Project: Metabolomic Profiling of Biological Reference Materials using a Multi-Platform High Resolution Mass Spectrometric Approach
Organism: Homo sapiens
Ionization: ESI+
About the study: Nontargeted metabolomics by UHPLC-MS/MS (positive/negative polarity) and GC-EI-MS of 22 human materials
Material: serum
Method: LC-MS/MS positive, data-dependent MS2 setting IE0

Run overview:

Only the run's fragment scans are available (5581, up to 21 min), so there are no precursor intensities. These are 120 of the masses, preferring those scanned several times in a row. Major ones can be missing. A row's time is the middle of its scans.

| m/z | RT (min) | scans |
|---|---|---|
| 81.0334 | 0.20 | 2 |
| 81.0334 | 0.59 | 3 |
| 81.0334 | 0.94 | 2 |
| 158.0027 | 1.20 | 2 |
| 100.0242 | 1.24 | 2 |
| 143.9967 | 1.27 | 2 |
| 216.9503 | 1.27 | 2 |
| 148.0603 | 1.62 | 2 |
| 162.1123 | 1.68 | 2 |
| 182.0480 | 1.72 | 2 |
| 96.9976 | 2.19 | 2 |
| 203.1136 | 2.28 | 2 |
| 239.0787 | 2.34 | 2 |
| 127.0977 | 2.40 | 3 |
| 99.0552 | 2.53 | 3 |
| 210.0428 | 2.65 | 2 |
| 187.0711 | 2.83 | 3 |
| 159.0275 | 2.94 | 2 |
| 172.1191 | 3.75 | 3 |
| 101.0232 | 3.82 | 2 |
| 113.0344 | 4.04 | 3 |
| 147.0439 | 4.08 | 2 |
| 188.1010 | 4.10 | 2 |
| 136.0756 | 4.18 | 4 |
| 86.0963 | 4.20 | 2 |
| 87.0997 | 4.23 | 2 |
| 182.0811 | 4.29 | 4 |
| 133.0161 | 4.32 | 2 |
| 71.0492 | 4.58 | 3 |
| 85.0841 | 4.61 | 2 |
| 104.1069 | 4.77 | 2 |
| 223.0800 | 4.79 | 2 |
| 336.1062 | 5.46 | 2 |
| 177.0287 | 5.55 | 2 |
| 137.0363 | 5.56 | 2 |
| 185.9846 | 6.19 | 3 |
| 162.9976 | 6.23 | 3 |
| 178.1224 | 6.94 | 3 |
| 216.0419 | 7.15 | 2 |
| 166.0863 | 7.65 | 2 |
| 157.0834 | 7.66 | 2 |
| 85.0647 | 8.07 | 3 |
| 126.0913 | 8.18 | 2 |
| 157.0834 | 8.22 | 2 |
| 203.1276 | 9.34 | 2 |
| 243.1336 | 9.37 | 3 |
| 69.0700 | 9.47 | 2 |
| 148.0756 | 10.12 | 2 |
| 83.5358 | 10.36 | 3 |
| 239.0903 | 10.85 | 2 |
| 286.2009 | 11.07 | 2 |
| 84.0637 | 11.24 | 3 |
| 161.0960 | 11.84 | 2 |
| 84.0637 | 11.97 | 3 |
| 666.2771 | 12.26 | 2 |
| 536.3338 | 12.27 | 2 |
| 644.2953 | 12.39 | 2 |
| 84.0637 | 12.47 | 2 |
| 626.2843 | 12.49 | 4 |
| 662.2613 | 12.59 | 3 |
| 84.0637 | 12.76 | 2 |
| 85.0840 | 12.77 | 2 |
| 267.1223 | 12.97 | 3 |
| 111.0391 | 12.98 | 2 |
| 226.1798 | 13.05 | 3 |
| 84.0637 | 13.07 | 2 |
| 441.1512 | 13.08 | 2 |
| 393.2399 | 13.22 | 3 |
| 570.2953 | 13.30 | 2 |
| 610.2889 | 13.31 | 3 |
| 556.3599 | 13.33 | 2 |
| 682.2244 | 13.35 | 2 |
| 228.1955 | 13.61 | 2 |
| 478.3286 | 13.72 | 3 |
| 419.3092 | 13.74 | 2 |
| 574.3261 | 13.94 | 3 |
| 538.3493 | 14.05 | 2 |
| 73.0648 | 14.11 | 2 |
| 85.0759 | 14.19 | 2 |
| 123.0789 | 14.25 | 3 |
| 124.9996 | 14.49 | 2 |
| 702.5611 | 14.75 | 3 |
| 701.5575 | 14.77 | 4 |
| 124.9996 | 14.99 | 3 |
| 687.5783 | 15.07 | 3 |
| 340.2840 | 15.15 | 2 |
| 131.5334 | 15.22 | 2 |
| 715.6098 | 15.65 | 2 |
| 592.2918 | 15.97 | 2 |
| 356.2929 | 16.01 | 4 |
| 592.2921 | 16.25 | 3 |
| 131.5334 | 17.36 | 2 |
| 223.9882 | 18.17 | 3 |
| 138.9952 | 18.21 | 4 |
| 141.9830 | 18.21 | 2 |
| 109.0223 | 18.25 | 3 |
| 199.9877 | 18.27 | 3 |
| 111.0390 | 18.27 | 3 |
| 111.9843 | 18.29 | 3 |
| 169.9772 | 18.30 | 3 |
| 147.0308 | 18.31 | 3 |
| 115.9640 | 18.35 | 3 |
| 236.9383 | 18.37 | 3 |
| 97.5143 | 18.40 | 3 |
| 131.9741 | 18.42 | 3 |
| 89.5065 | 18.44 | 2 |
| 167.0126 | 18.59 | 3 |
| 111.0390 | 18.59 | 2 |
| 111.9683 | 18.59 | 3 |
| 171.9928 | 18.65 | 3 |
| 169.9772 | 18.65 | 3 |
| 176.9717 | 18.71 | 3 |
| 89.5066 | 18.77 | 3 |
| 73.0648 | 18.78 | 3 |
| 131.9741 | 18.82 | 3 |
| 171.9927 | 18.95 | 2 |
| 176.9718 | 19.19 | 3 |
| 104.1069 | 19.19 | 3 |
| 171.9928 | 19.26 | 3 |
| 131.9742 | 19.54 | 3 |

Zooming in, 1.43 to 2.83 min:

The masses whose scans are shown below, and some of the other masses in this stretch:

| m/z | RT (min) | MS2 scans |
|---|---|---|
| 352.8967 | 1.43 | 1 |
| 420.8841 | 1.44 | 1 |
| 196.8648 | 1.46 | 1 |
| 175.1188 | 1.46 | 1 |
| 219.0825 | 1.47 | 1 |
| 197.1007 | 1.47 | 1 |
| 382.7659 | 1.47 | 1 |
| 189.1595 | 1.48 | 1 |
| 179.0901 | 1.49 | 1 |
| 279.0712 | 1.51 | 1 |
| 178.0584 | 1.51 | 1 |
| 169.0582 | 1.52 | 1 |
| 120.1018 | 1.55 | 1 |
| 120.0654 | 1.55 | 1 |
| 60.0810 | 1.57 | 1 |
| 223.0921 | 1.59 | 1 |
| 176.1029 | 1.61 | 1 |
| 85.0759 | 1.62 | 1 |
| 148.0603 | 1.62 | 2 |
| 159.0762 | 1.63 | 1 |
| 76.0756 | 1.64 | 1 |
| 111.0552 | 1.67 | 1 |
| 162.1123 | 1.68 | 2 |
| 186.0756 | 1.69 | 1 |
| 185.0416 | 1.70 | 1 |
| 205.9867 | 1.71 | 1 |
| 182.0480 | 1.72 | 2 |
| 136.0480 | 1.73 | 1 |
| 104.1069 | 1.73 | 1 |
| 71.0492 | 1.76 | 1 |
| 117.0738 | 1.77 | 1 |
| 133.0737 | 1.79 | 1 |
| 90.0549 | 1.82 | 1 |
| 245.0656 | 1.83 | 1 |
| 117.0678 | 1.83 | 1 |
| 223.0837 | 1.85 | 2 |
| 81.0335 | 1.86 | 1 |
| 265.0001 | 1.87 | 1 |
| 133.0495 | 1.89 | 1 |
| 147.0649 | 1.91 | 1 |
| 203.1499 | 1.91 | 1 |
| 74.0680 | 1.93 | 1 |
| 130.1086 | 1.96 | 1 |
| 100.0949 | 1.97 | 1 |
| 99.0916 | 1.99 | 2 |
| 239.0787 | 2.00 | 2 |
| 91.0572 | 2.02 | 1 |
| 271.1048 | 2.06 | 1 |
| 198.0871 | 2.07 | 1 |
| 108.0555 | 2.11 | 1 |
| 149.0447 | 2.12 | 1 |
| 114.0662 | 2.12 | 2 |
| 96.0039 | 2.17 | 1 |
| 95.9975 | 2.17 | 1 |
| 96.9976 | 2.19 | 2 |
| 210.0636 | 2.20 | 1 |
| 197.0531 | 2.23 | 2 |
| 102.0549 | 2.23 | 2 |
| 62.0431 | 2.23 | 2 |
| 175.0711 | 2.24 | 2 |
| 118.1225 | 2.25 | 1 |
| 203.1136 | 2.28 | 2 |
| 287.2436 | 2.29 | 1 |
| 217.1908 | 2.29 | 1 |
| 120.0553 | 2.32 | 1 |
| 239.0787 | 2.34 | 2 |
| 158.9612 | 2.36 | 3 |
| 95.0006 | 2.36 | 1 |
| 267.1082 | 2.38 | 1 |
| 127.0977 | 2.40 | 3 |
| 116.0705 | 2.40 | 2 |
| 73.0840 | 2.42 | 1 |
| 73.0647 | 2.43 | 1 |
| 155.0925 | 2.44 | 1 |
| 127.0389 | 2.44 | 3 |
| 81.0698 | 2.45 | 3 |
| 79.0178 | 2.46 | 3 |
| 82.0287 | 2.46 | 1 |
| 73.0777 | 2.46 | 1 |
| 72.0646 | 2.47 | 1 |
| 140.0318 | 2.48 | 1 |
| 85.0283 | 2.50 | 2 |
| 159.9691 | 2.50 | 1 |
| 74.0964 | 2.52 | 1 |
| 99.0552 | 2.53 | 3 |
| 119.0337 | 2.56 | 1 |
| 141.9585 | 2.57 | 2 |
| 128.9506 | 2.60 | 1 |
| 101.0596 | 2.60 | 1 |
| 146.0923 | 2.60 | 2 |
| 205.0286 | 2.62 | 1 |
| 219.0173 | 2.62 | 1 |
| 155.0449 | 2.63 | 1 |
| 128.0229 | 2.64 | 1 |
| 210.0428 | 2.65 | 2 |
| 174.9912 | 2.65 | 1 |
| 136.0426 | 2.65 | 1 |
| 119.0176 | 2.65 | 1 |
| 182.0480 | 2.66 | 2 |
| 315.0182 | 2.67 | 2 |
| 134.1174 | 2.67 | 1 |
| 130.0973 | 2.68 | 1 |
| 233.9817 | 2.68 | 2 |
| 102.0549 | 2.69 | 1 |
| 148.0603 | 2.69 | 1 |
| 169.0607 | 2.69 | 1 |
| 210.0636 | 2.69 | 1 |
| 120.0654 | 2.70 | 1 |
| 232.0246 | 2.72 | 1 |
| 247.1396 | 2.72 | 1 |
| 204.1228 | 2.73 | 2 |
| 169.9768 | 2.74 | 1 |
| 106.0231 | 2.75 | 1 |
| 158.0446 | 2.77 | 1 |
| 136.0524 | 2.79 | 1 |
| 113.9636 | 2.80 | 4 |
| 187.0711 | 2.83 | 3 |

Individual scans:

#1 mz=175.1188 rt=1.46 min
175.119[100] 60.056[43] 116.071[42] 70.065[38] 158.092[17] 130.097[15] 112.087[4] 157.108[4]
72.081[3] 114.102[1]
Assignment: Neutral formula C6H14N4O2 ([M+H]+); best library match Arginine, SMILES N=C(N)NCCCC(N)C(=O)O. Regioisomers cannot be ruled out by MS2.
Peak assignments:
- 70.065: C4H8N+
- 72.081: C4H10N+
- 112.087: C5H10N3+ (CH5NO2 lost)
- 114.102: C5H12N3+ (CH3NO2 lost)
- 116.071: C5H10NO2+ from *CCCC(N)C(=O)O
- 130.097: C5H12N3O+ (CH3NO lost)
- 157.108: C6H13N4O+ (H2O lost)
- 158.092: C6H12N3O2+ (NH3 lost)
- 175.119: precursor

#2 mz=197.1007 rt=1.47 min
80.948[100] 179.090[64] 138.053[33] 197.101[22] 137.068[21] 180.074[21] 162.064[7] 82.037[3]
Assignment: Appears at about the same time as scan 1, and the two masses fit one molecule, C6H14N4O2, as [M+H]+ there and [M+Na]+ here. [M+Na]+ of C6H14N4O2, probably Arginine, NC(N)=NCCCC(N)C(=O)O. (p = 0.76). Likely class: Carboxylic acids and derivatives.
Peak assignments:
- 137.068: C5H10N2NaO+ (CH4N2O lost)
- 138.053: C5H9NNaO2+ (CH5N3 lost)
- 179.090: C6H12N4NaO+ (H2O lost)
- 180.074: C6H11N3NaO2+ (NH3 lost)
- 197.101: precursor
Possible structures for C6H14N4O2 [M+Na]+ (probability):
- 0.76 Arginine, NC(N)=NCCCC(N)C(=O)O
- 0.24 something else

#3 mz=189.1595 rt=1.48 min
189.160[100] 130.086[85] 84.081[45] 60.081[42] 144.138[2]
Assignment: Ion formula C9H21N2O2+; adduct and structure open. (p = 1.00).
Peak assignments:
- 60.081: C3H10N+
- 84.081: C5H10N+
- 130.086: C6H12NO2+ (C3H9N lost)
- 189.160: precursor

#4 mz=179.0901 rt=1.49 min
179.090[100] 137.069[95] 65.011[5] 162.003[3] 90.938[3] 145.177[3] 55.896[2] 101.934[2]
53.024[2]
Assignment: Best ion formula, uncertain: C6H12N4NaO+. (p = 0.67).
Peak assignments:
- 137.069: C5H10N2NaO+ (CH2N2 lost)
- 179.090: precursor

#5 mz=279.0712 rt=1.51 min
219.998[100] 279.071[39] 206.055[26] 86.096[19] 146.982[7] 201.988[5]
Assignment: Likely formula C7H17N2O6P ([M+Na]+, ion C7H17N2NaO6P+). (p = 0.98).
Peak assignments:
- 86.096: C5H12N+
- 146.982: C2H5NaO4P+
- 206.055: C5H14NNaO4P+ (C2H3NO2 lost)
- 219.998: C4H8NNaO6P+ (C3H9N lost)
- 279.071: precursor
Possible structures for C7H17N2O6P [M+Na]+ (probability):
- 0.10 C[N+](C)(C)CCOP(=O)([O-])OCC(=O)NO (in silico)
- 0.90 something else

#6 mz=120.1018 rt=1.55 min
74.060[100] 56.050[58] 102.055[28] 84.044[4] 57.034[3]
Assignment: Likely formula C5H13NO2 ([M+H]+, ion C5H14NO2+). (p = 0.98).
Peak assignments:
- 56.050: C3H6N+
- 74.060: C3H8NO+ (C2H6O lost)
Possible structures for C5H13NO2 [M+H]+ (probability):
- 0.35 2-(ethylamino)propane-1,1-diol, CCNC(C)C(O)O
- 0.65 something else

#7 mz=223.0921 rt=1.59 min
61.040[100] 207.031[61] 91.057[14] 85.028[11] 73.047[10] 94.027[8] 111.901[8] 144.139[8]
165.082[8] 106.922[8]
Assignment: Likely formula C7H14N2O6 ([M+H]+, ion C7H15N2O6+). (p = 0.93). Likely class: Organooxygen compounds.
Peak assignments:
- 85.028: C4H5O2+
Possible structures for C7H14N2O6 [M+H]+ (probability):
- 0.35 NC(=O)NC1OC(CO)C(O)C(O)C1O
- 0.08 N=C(N)OC1OC(CO)C(O)C(O)C1O (in silico)
- 0.57 something else

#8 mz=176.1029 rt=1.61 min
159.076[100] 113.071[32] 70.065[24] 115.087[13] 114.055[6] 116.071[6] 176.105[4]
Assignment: [M+H]+ of Citrulline (C6H13N3O3); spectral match. O=C(O)C(N)CCCNC(N)=O Regioisomers cannot be ruled out by MS2.
Peak assignments:
- 70.065: C4H8N+
- 113.071: C5H9N2O+ (CH5NO2 lost)
- 114.055: C5H8NO2+ (CH6N2O lost)
- 115.087: C5H11N2O+ (CH3NO2 lost)
- 116.071: C5H10NO2+ from *CCCC(N)C(=O)O
- 159.076: C6H11N2O3+ (NH3 lost)
- 176.105: precursor

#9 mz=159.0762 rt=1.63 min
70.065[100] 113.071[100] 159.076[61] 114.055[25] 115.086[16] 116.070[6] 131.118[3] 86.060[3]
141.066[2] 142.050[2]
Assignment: Elutes with scan 8, and the two masses fit one molecule, C6H13N3O3, as [M+H]+ there and [M+H-NH3]+ here. So this ion is probably C6H11N2O3+.
Peak assignments:
- 70.065: C4H8N+ (C2H3NO3 lost)
- 113.071: C5H9N2O+ (CH2O2 lost)
- 114.055: C5H8NO2+ (CH3NO lost)
- 115.086: C5H11N2O+ (CO2 lost)
- 116.070: C5H10NO2+ (HNCO lost)
- 159.076: precursor

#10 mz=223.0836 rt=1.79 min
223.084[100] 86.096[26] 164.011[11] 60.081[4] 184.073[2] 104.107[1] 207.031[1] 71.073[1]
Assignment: Likely formula C7H16N2O4P ([M]+, ion C7H16N2O4P+). (p = 0.95).
Peak assignments:
- 60.081: C3H10N+
- 86.096: C5H12N+
- 164.011: C4H7NO4P+ (C3H9N lost)
- 184.073: C5H15NO4P+ (C2HN lost)
- 223.084: precursor
Possible structures for C7H16N2O4P [M]+ (probability):
- 0.23 C[N+](C)(C)CCOP(=O)(O)OCC#N (in silico)
- 0.77 something else

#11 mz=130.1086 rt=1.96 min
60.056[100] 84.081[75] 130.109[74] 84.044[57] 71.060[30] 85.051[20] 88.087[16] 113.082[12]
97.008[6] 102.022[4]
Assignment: Likely formula C4H11N5 ([M+H]+, ion C4H12N5+). (p = 0.98).
Peak assignments:
- 71.060: C3H7N2+ (CH5N3 lost)
- 88.087: C3H10N3+ (CH2N2 lost)
- 113.082: C4H9N4+ (NH3 lost)
- 130.109: precursor

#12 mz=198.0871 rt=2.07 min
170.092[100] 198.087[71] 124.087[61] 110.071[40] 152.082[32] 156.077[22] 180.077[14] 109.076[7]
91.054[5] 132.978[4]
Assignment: Ion formula C8H12N3O3+; adduct and structure open. (p = 1.00).
Peak assignments:
- 91.054: C7H7+
- 109.076: C6H9N2+ (C2H3NO3 lost)
- 110.071: C5H8N3+ (C3H4O3 lost)
- 124.087: C6H10N3+ (C2H2O3 lost)
- 152.082: C7H10N3O+ (CH2O2 lost)
- 156.077: C6H10N3O2+ (C2H2O lost)
- 170.092: C7H12N3O2+ (CO lost)
- 180.077: C8H10N3O2+ (H2O lost)
- 198.087: precursor

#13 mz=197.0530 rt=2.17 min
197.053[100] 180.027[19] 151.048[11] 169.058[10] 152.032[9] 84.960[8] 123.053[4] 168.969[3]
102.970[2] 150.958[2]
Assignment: Likely formula C6H10N2O4 ([M+Na]+, ion C6H10N2NaO4+). (p = 0.98). Likely class: Carboxylic acids and derivatives.
Peak assignments:
- 123.053: C4H8N2NaO+ (C2H2O3 lost)
- 151.048: C5H8N2NaO2+ (CH2O2 lost)
- 152.032: C5H7NNaO3+ (CH3NO lost)
- 169.058: C5H10N2NaO3+ (CO lost)
- 180.027: C6H7NNaO4+ (NH3 lost)
- 197.053: precursor
Possible structures for C6H10N2O4 [M+Na]+ (probability):
- 0.20 5-amino-2-formamido-5-oxopentanoic acid, NC(=O)CCC(NC=O)C(=O)O (in silico)
- 0.04 4,4-diformamidobutanoic acid, O=CNC(CCC(=O)O)NC=O
- 0.76 something else

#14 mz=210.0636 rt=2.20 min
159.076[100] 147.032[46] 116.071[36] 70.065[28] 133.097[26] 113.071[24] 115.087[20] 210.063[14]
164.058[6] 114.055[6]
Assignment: Likely formula C6H12ClN3O3 ([M+H]+, ion C6H13ClN3O3+). (p = 0.96). Likely class: Carboxylic acids and derivatives.
Peak assignments:
- 70.065: C4H8N+
- 113.071: C5H9N2O+ (CH4ClNO2 lost)
- 114.055: C5H8NO2+ (CH5ClN2O lost)
- 115.087: C5H11N2O+ (CH2ClNO2 lost)
- 116.071: C5H10NO2+ (CH3ClN2O lost)
- 133.097: C5H13N2O2+ (CClNO lost)
- 147.032: C5H8ClN2O+ (CH5NO2 lost)
- 159.076: C6H11N2O3+ (H2ClN lost)
- 164.058: C5H11ClN3O+ (CH2O2 lost)
- 210.063: precursor
Possible structures for C6H12ClN3O3 [M+H]+ (probability):
- 0.23 NC(CCCNC(=O)NCl)C(=O)O (in silico)
- 0.77 something else

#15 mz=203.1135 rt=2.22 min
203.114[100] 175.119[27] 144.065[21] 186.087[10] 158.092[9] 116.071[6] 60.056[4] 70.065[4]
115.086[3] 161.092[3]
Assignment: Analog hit: C4:0 N-Acyl Arginine | CCCC(=O)NC(CCCN=C(N)N)C(=O)O | [M+H]+ | delta -42.0470 | -C3H6. Formula C7H14N4O3, [M+H]+.
Peak assignments:
- 70.065: C4H8N+
- 115.086: C5H11N2O+ (C2H4N2O2 lost)
- 116.071: C5H10NO2+ (C2H5N3O lost)
- 144.065: C6H10NO3+ (CH5N3 lost)
- 158.092: C6H12N3O2+ (CH3NO lost)
- 161.092: C6H13N2O3+ (CH2N2 lost)
- 175.119: C6H15N4O2+ (CO lost)
- 186.087: C7H12N3O3+ (NH3 lost)
- 203.114: precursor

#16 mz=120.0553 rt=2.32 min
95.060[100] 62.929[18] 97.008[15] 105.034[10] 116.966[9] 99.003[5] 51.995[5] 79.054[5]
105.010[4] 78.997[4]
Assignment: Best ion formula, uncertain: C6H6N3+. Much of the strong signal is not assigned to this ion.

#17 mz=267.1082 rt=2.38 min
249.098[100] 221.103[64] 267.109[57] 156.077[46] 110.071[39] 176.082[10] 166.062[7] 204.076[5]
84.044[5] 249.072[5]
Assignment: Ion formula C11H15N4O4+; adduct and structure open. (p = 1.00).
Peak assignments:
- 84.044: C4H6NO+
- 110.071: C5H8N3+
- 156.077: C6H10N3O2+
- 166.062: C7H8N3O2+
- 176.082: C9H10N3O+ (C2H5NO3 lost)
- 204.076: C10H10N3O2+ (CH5NO2 lost)
- 221.103: C10H13N4O2+ (CH2O2 lost)
- 249.098: C11H13N4O3+ (H2O lost)
- 267.109: precursor
Possible structures (probability):
- 0.06 O=C1CCC(C(=O)NC(Cc2cnc[nH]2)C(=O)O)N1 as [M+H]+
- 0.06 Glutamylhistidine, NC(CCC(=O)O)C(=O)NC(Cc1c[nH]cn1)C(=O)O as [M+H-H2O]+
- 0.88 something else

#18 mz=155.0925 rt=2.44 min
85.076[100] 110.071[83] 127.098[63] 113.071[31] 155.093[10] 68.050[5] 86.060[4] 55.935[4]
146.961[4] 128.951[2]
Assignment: Likely formula C6H10N4O ([M+H]+, ion C6H11N4O+). (p = 0.73).
Peak assignments:
- 68.050: C4H6N+ (C2H5N3O lost)
- 85.076: C4H9N2+ (C2H2N2O lost)
- 86.060: C4H8NO+ (C2H3N3 lost)
- 110.071: C5H8N3+ (CH3NO lost)
- 113.071: C5H9N2O+ (CH2N2 lost)
- 127.098: C5H11N4+ (CO lost)
- 155.093: precursor

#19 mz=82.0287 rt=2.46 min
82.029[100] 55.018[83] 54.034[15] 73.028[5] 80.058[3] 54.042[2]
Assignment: Ion formula C4H4NO+; adduct and structure open. (p = 1.00).
Peak assignments:
- 54.034: C3H4N+ (CO lost)
- 55.018: C3H3O+ (HCN lost)
- 82.029: precursor

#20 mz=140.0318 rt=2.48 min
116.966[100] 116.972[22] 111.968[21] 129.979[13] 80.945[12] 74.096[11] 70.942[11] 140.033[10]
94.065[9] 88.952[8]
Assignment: Best ion formula, uncertain: C4H7NNaO3+. This ion alone may not settle the call. Much of the strong signal is not assigned to this ion.

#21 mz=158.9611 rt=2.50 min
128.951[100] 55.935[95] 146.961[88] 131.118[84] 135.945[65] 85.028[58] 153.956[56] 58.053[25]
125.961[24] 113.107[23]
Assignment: Likely inorganic or metal-containing ion. (p = 0.80)

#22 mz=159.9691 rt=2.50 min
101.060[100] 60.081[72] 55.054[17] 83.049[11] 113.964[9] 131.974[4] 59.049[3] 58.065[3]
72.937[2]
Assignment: Probably not a sample metabolite as such: iron adduct ion, FeC3H6NO3+. A better scan would help confirm this. (p = 0.95)

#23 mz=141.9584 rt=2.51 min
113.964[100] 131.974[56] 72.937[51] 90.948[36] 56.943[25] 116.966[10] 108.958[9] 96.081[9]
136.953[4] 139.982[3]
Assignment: Likely inorganic or metal-containing ion. (p = 0.80)

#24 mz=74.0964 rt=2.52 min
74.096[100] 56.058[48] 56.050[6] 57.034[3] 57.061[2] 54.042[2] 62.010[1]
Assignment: Ion formula C4H12N+; adduct and structure open.

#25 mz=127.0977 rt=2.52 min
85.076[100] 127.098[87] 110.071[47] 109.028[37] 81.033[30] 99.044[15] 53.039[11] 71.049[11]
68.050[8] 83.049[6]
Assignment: Likely formula C5H10N4 ([M+H]+, ion C5H11N4+). (p = 0.91).
Peak assignments:
- 68.050: C4H6N+ (CH5N3 lost)
- 85.076: C4H9N2+ (CH2N2 lost)
- 110.071: C5H8N3+ (NH3 lost)
- 127.098: precursor
Possible structures for C5H10N4 [M+H]+ (probability):
- 0.32 2-(3-cyanopropyl)guanidine, N#CCCCN=C(N)N
- 0.06 N=C(N)N1CCCC1=N (in silico)
- 0.04 5-methyl-4,5-dihydropyrimidine-2,6-diamine, CC1CN=C(N)N=C1N
- 0.58 something else

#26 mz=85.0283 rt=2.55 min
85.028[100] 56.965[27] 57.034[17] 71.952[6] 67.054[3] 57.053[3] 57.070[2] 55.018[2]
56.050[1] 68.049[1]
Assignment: Likely formula C4H4O2 ([M+H]+, ion C4H5O2+).

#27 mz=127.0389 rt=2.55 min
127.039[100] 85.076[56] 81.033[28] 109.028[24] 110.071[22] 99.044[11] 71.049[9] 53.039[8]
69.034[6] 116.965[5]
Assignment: Ion formula C6H7O3+; adduct and structure open. (p = 0.95).
Peak assignments:
- 53.039: C4H5+ (C2H2O3 lost)
- 69.034: C4H5O+ (C2H2O2 lost)
- 71.049: C4H7O+ (C2O2 lost)
- 81.033: C5H5O+ (CH2O2 lost)
- 99.044: C5H7O2+ (CO lost)
- 109.028: C6H5O2+ (H2O lost)
- 127.039: precursor

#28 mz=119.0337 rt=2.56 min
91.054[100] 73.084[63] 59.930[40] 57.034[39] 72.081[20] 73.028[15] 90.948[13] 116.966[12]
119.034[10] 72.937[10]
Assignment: Likely formula C4H6O4 ([M+H]+, ion C4H7O4+). Much of the strong signal is not assigned to this ion.

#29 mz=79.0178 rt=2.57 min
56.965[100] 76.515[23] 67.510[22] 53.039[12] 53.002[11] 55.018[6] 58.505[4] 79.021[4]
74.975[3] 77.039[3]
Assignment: Ion formula C5H3O+; adduct and structure open. Possibly formed in the source. Much of the strong signal is not assigned to this ion.

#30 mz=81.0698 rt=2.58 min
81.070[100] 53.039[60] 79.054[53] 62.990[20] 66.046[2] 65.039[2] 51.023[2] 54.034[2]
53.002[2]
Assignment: Ion formula C6H9+; adduct and structure open.

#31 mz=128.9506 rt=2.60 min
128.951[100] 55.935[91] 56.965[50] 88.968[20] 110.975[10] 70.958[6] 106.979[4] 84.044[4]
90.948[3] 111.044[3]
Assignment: Likely inorganic or metal-containing ion. (p = 0.80)

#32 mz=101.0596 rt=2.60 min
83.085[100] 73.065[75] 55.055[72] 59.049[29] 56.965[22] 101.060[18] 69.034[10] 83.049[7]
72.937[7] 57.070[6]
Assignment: Likely formula C5H8O2 ([M+H]+, ion C5H9O2+). (p = 0.99).
Peak assignments:
- 55.055: C4H7+ (CH2O2 lost)
- 57.070: C4H9+ (CO2 lost)
- 59.049: C3H7O+ (C2H2O lost)
- 69.034: C4H5O+ (CH4O lost)
- 73.065: C4H9O+ (CO lost)
- 83.049: C5H7O+ (H2O lost)
- 101.060: precursor
Possible structures for C5H8O2 [M+H]+ (probability):
- 0.26 Methyl methacrylate, C=C(C)C(=O)OC
- 0.05 Tiglic acid, CC=C(C)C(=O)O
- 0.69 something else

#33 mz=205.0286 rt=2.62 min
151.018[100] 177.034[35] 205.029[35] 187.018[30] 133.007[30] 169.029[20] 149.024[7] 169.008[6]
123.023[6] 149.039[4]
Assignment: Neutral losses: H2O to 187.018, CO to 177.034. No formula scored well. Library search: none.

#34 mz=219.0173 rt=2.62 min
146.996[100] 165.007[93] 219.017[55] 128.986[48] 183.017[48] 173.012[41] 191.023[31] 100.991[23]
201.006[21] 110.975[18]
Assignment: Probably not a sample metabolite as such: calcium adduct ion, CaC6H11O6+. (p = 0.89)

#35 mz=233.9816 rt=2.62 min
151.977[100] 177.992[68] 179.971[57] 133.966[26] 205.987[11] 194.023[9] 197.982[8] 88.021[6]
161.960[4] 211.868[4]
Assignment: Likely inorganic or metal-containing ion. (p = 0.80)

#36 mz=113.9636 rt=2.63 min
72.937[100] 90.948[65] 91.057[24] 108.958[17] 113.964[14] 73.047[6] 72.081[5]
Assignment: Probably not a sample metabolite as such: iron adduct ion, FeC2H4NO+. (p = 0.97)

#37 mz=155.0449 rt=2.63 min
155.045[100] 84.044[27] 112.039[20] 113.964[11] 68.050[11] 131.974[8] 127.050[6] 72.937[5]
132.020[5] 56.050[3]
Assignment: Ion formula C6H7N2O3+; adduct and structure open. (p = 1.00).
Peak assignments:
- 56.050: C3H6N+ (C3HNO3 lost)
- 68.050: C4H6N+ (C2HNO3 lost)
- 84.044: C4H6NO+ (C2HNO2 lost)
- 112.039: C5H6NO2+ (HNCO lost)
- 127.050: C5H7N2O2+ (CO lost)
- 155.045: precursor
Possible structures for C6H6N2O3 [M+H]+ (probability):
- 0.11 2-(2,4-dioxo-1H-pyrimidin-5-yl)acetaldehyde, O=CCc1c[nH]c(=O)[nH]c1=O
- 0.89 something else

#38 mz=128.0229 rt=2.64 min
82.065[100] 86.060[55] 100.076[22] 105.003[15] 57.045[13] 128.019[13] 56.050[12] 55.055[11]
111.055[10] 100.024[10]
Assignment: No formula scored well. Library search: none.

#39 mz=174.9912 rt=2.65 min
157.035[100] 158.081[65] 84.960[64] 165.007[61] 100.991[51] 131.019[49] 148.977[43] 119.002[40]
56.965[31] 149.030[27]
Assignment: Probably not a sample metabolite as such: calcium adduct ion, CaC4H7O5+. (p = 0.50)

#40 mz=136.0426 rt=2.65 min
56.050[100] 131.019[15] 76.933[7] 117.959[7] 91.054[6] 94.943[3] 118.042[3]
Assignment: Ion formula C4H10NO2S+; adduct and structure open. Possibly formed in the source. (p = 0.95).
Peak assignments:
- 56.050: C3H6N+ (CH4O2S lost)

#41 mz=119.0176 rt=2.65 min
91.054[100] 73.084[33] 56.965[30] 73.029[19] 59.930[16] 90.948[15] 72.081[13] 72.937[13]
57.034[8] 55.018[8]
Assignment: Small ions: 73.029 C3H5O2+, 57.034 C3H5O+, 55.018 C3H3O+. No formula scored well. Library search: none.

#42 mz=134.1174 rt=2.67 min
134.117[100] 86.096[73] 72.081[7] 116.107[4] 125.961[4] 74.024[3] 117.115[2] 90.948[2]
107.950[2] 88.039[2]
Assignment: Ion formula C6H16NO2+; adduct and structure open. (p = 1.00).
Peak assignments:
- 72.081: C4H10N+ (C2H6O2 lost)
- 86.096: C5H12N+ (CH4O2 lost)
- 116.107: C6H14NO+ (H2O lost)
- 134.117: precursor

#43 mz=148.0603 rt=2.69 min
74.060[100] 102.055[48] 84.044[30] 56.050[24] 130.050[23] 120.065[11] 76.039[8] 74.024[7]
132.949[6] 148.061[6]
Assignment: Likely formula C5H9NO4 ([M+H]+, ion C5H10NO4+). (p = 0.95).
Peak assignments:
- 56.050: C3H6N+ (C2H4O4 lost)
- 74.024: C2H4NO2+ (C3H6O2 lost)
- 74.060: C3H8NO+ (C2H2O3 lost)
- 76.039: C2H6NO2+ (C3H4O2 lost)
- 84.044: C4H6NO+ (CH2O2 + H2O lost)
- 102.055: C4H8NO2+ (CH2O2 lost)
- 120.065: C4H10NO3+ (CO lost)
- 130.050: C5H8NO3+ (H2O lost)
- 148.061: precursor
Possible structures for C5H9NO4 [M+H]+ (probability):
- 0.38 2-formamido-3-hydroxybutanoic acid, CC(O)C(NC=O)C(=O)O
- 0.62 something else

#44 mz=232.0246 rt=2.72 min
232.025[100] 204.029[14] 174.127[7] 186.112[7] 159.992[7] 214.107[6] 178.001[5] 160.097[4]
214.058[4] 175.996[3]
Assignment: Ion formula C6H11NNaO5S+; adduct and structure open. This ion alone may not settle the call.

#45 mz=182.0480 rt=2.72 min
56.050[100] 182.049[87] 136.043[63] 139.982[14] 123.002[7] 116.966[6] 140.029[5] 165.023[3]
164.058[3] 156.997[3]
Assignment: Ion formula C5H12NO4S+; adduct and structure open. Possibly formed in the source. (p = 0.94).
Peak assignments:
- 56.050: C3H6N+
- 136.043: C4H10NO2S+ (CH2O2 lost)
- 182.049: precursor

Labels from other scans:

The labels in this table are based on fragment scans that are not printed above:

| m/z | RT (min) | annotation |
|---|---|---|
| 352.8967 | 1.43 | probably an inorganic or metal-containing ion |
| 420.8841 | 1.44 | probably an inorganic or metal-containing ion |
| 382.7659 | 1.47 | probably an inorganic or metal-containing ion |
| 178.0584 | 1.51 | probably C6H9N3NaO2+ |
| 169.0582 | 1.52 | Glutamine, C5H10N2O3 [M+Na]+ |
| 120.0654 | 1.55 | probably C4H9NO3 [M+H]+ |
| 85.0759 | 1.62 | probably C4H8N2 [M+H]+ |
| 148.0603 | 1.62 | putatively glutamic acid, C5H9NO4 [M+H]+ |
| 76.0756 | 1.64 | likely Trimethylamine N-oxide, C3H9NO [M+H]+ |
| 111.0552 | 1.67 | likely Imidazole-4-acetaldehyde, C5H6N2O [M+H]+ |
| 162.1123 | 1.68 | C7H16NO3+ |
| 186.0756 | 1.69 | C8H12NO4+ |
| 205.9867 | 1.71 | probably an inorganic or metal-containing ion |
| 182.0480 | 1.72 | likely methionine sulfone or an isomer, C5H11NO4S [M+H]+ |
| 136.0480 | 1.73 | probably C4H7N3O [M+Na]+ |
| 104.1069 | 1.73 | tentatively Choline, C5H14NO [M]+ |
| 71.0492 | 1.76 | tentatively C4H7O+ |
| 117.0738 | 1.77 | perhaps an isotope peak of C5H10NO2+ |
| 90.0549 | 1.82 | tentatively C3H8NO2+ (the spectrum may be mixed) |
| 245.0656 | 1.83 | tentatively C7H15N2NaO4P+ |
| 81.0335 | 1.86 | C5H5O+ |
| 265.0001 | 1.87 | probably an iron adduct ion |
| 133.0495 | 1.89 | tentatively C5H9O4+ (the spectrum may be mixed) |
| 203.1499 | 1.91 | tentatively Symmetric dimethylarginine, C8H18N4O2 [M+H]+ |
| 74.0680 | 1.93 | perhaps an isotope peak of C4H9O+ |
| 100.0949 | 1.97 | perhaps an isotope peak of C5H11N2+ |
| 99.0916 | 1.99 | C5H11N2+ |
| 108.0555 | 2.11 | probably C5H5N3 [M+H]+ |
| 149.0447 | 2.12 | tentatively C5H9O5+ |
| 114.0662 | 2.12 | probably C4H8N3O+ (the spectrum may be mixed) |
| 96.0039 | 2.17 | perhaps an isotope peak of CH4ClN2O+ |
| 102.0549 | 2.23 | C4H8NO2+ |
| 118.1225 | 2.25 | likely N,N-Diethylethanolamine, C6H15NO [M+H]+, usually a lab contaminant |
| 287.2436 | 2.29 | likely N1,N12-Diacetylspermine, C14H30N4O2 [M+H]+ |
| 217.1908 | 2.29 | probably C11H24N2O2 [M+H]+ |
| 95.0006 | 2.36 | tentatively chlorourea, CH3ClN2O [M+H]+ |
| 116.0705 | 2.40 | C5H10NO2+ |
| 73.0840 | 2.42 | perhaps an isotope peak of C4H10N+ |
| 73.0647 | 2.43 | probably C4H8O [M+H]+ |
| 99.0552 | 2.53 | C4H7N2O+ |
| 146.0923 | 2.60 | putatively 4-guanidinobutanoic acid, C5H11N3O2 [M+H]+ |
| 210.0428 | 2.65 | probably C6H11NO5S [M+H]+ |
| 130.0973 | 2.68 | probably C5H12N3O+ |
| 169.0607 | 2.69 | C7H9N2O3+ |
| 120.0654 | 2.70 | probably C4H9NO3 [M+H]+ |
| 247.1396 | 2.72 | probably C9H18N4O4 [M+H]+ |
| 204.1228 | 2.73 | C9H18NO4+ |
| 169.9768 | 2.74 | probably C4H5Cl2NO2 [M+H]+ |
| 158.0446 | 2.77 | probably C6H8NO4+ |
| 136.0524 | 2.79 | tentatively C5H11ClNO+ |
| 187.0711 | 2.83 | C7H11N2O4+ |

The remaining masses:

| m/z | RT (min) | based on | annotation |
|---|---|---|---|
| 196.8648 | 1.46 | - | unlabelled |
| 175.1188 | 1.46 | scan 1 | putatively Arginine, C6H14N4O2 [M+H]+ |
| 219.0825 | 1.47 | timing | probably [M+2Na-H]+ of the molecule that gives 175.1188 (putatively Arginine) |
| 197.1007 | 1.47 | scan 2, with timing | probably [M+Na]+ of the molecule that gives 175.1188 (putatively Arginine) |
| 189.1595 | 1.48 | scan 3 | C9H21N2O2+ |
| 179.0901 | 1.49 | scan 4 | tentatively C6H12N4NaO+ |
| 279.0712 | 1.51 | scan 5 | probably C7H17N2O6P [M+Na]+ |
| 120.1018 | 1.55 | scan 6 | probably C5H13NO2 [M+H]+ |
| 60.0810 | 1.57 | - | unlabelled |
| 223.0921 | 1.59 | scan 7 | probably C7H14N2O6 [M+H]+ |
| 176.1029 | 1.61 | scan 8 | putatively Citrulline, C6H13N3O3 [M+H]+ |
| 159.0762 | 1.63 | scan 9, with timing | probably [M+H-NH3]+ of the molecule that gives 176.1029 (putatively Citrulline) |
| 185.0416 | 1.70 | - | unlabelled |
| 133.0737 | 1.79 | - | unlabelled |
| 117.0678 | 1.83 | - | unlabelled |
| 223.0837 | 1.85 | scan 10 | probably C7H16N2O4P [M]+ |
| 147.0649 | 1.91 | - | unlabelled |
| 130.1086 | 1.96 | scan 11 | probably C4H11N5 [M+H]+ |
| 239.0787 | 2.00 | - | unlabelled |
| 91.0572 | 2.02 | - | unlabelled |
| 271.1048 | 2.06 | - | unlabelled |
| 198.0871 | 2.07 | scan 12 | C8H12N3O3+ |
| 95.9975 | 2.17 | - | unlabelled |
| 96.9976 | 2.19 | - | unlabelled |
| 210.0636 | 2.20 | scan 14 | probably C6H12ClN3O3 [M+H]+ |
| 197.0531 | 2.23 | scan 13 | probably C6H10N2O4 [M+Na]+ |
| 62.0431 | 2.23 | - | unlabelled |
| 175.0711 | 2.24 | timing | probably [M+H]+ of the molecule that gives 197.0531 (C6H10N2O4) |
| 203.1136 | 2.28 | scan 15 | probably C7H14N4O3 [M+H]+ |
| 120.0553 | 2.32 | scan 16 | tentatively C6H6N3+ (the spectrum may be mixed) |
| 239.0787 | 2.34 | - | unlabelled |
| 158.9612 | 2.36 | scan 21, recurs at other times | probably an inorganic or metal-containing ion (perhaps background, or a peak's tail) |
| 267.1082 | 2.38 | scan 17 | C11H15N4O4+ |
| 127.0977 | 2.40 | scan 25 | probably C5H10N4 [M+H]+ |
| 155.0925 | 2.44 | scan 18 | probably C6H10N4O [M+H]+ |
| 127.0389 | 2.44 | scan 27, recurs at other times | C6H7O3+ (perhaps background, or a peak's tail) |
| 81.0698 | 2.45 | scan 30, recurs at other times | probably C6H9+ (perhaps background, or a peak's tail) |
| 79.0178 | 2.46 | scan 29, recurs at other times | probably C5H3O+ (the spectrum may be mixed) (perhaps background, or a peak's tail) |
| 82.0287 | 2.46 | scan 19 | C4H4NO+ |
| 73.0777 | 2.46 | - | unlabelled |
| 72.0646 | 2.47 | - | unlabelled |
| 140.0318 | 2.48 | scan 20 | tentatively C4H7NNaO3+ (the spectrum may be mixed) |
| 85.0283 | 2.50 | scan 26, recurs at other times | probably C4H4O2 [M+H]+ (perhaps background, or a peak's tail) |
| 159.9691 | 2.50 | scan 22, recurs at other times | probably an iron adduct ion (perhaps background, or a peak's tail) |
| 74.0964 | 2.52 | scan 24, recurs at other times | probably C4H12N+ (perhaps background, or a peak's tail) |
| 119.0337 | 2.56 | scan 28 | probably C4H6O4 [M+H]+ (the spectrum may be mixed) |
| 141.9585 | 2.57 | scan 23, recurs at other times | probably an inorganic or metal-containing ion (perhaps background, or a peak's tail) |
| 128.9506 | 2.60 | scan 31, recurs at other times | probably an inorganic or metal-containing ion (perhaps background, or a peak's tail) |
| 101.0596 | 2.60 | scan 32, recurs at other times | probably C5H8O2 [M+H]+ (perhaps background, or a peak's tail) |
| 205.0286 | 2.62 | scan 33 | unlabelled |
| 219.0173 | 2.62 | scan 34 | probably a calcium adduct ion |
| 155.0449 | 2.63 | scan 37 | C6H7N2O3+ |
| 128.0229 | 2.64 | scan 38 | unlabelled |
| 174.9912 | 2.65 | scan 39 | probably a calcium adduct ion |
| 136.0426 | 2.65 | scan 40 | C4H10NO2S+ |
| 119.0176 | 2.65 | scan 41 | unlabelled |
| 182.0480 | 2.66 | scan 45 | probably C5H12NO4S+ |
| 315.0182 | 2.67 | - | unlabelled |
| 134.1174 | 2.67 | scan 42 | C6H16NO2+ |
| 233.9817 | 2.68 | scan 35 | probably an inorganic or metal-containing ion |
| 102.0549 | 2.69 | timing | probably [M+H-H2O]+ of the molecule that gives 120.0654 (C4H9NO3) |
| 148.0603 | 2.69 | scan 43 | probably C5H9NO4 [M+H]+ |
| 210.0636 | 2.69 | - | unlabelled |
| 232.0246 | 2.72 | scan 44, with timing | probably [M+Na]+ of the molecule that gives 210.0428 (C6H11NO5S) |
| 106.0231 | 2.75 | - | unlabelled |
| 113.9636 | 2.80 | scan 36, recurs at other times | probably an iron adduct ion (perhaps background, or a peak's tail) |

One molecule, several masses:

- At 1.46 min, 3 masses probably come from one molecule, putatively Arginine (C6H14N4O2): 175.1188 [M+H]+, 197.1007 [M+Na]+ and 219.0825 [M+2Na-H]+.
- At 1.61 min, 2 masses probably come from one molecule, putatively Citrulline (C6H13N3O3): 176.1029 [M+H]+ and 159.0762 [M+H-NH3]+.
- At 2.23 min, 2 masses probably come from one molecule, C6H10N2O4: 197.0531 [M+Na]+ and 175.0711 [M+H]+.
- At 2.65 min, 2 masses probably come from one molecule, C6H11NO5S: 210.0428 [M+H]+ and 232.0246 [M+Na]+.
- At 2.70 min, 2 masses probably come from one molecule, C4H9NO3: 120.0654 [M+H]+ and 102.0549 [M+H-H2O]+.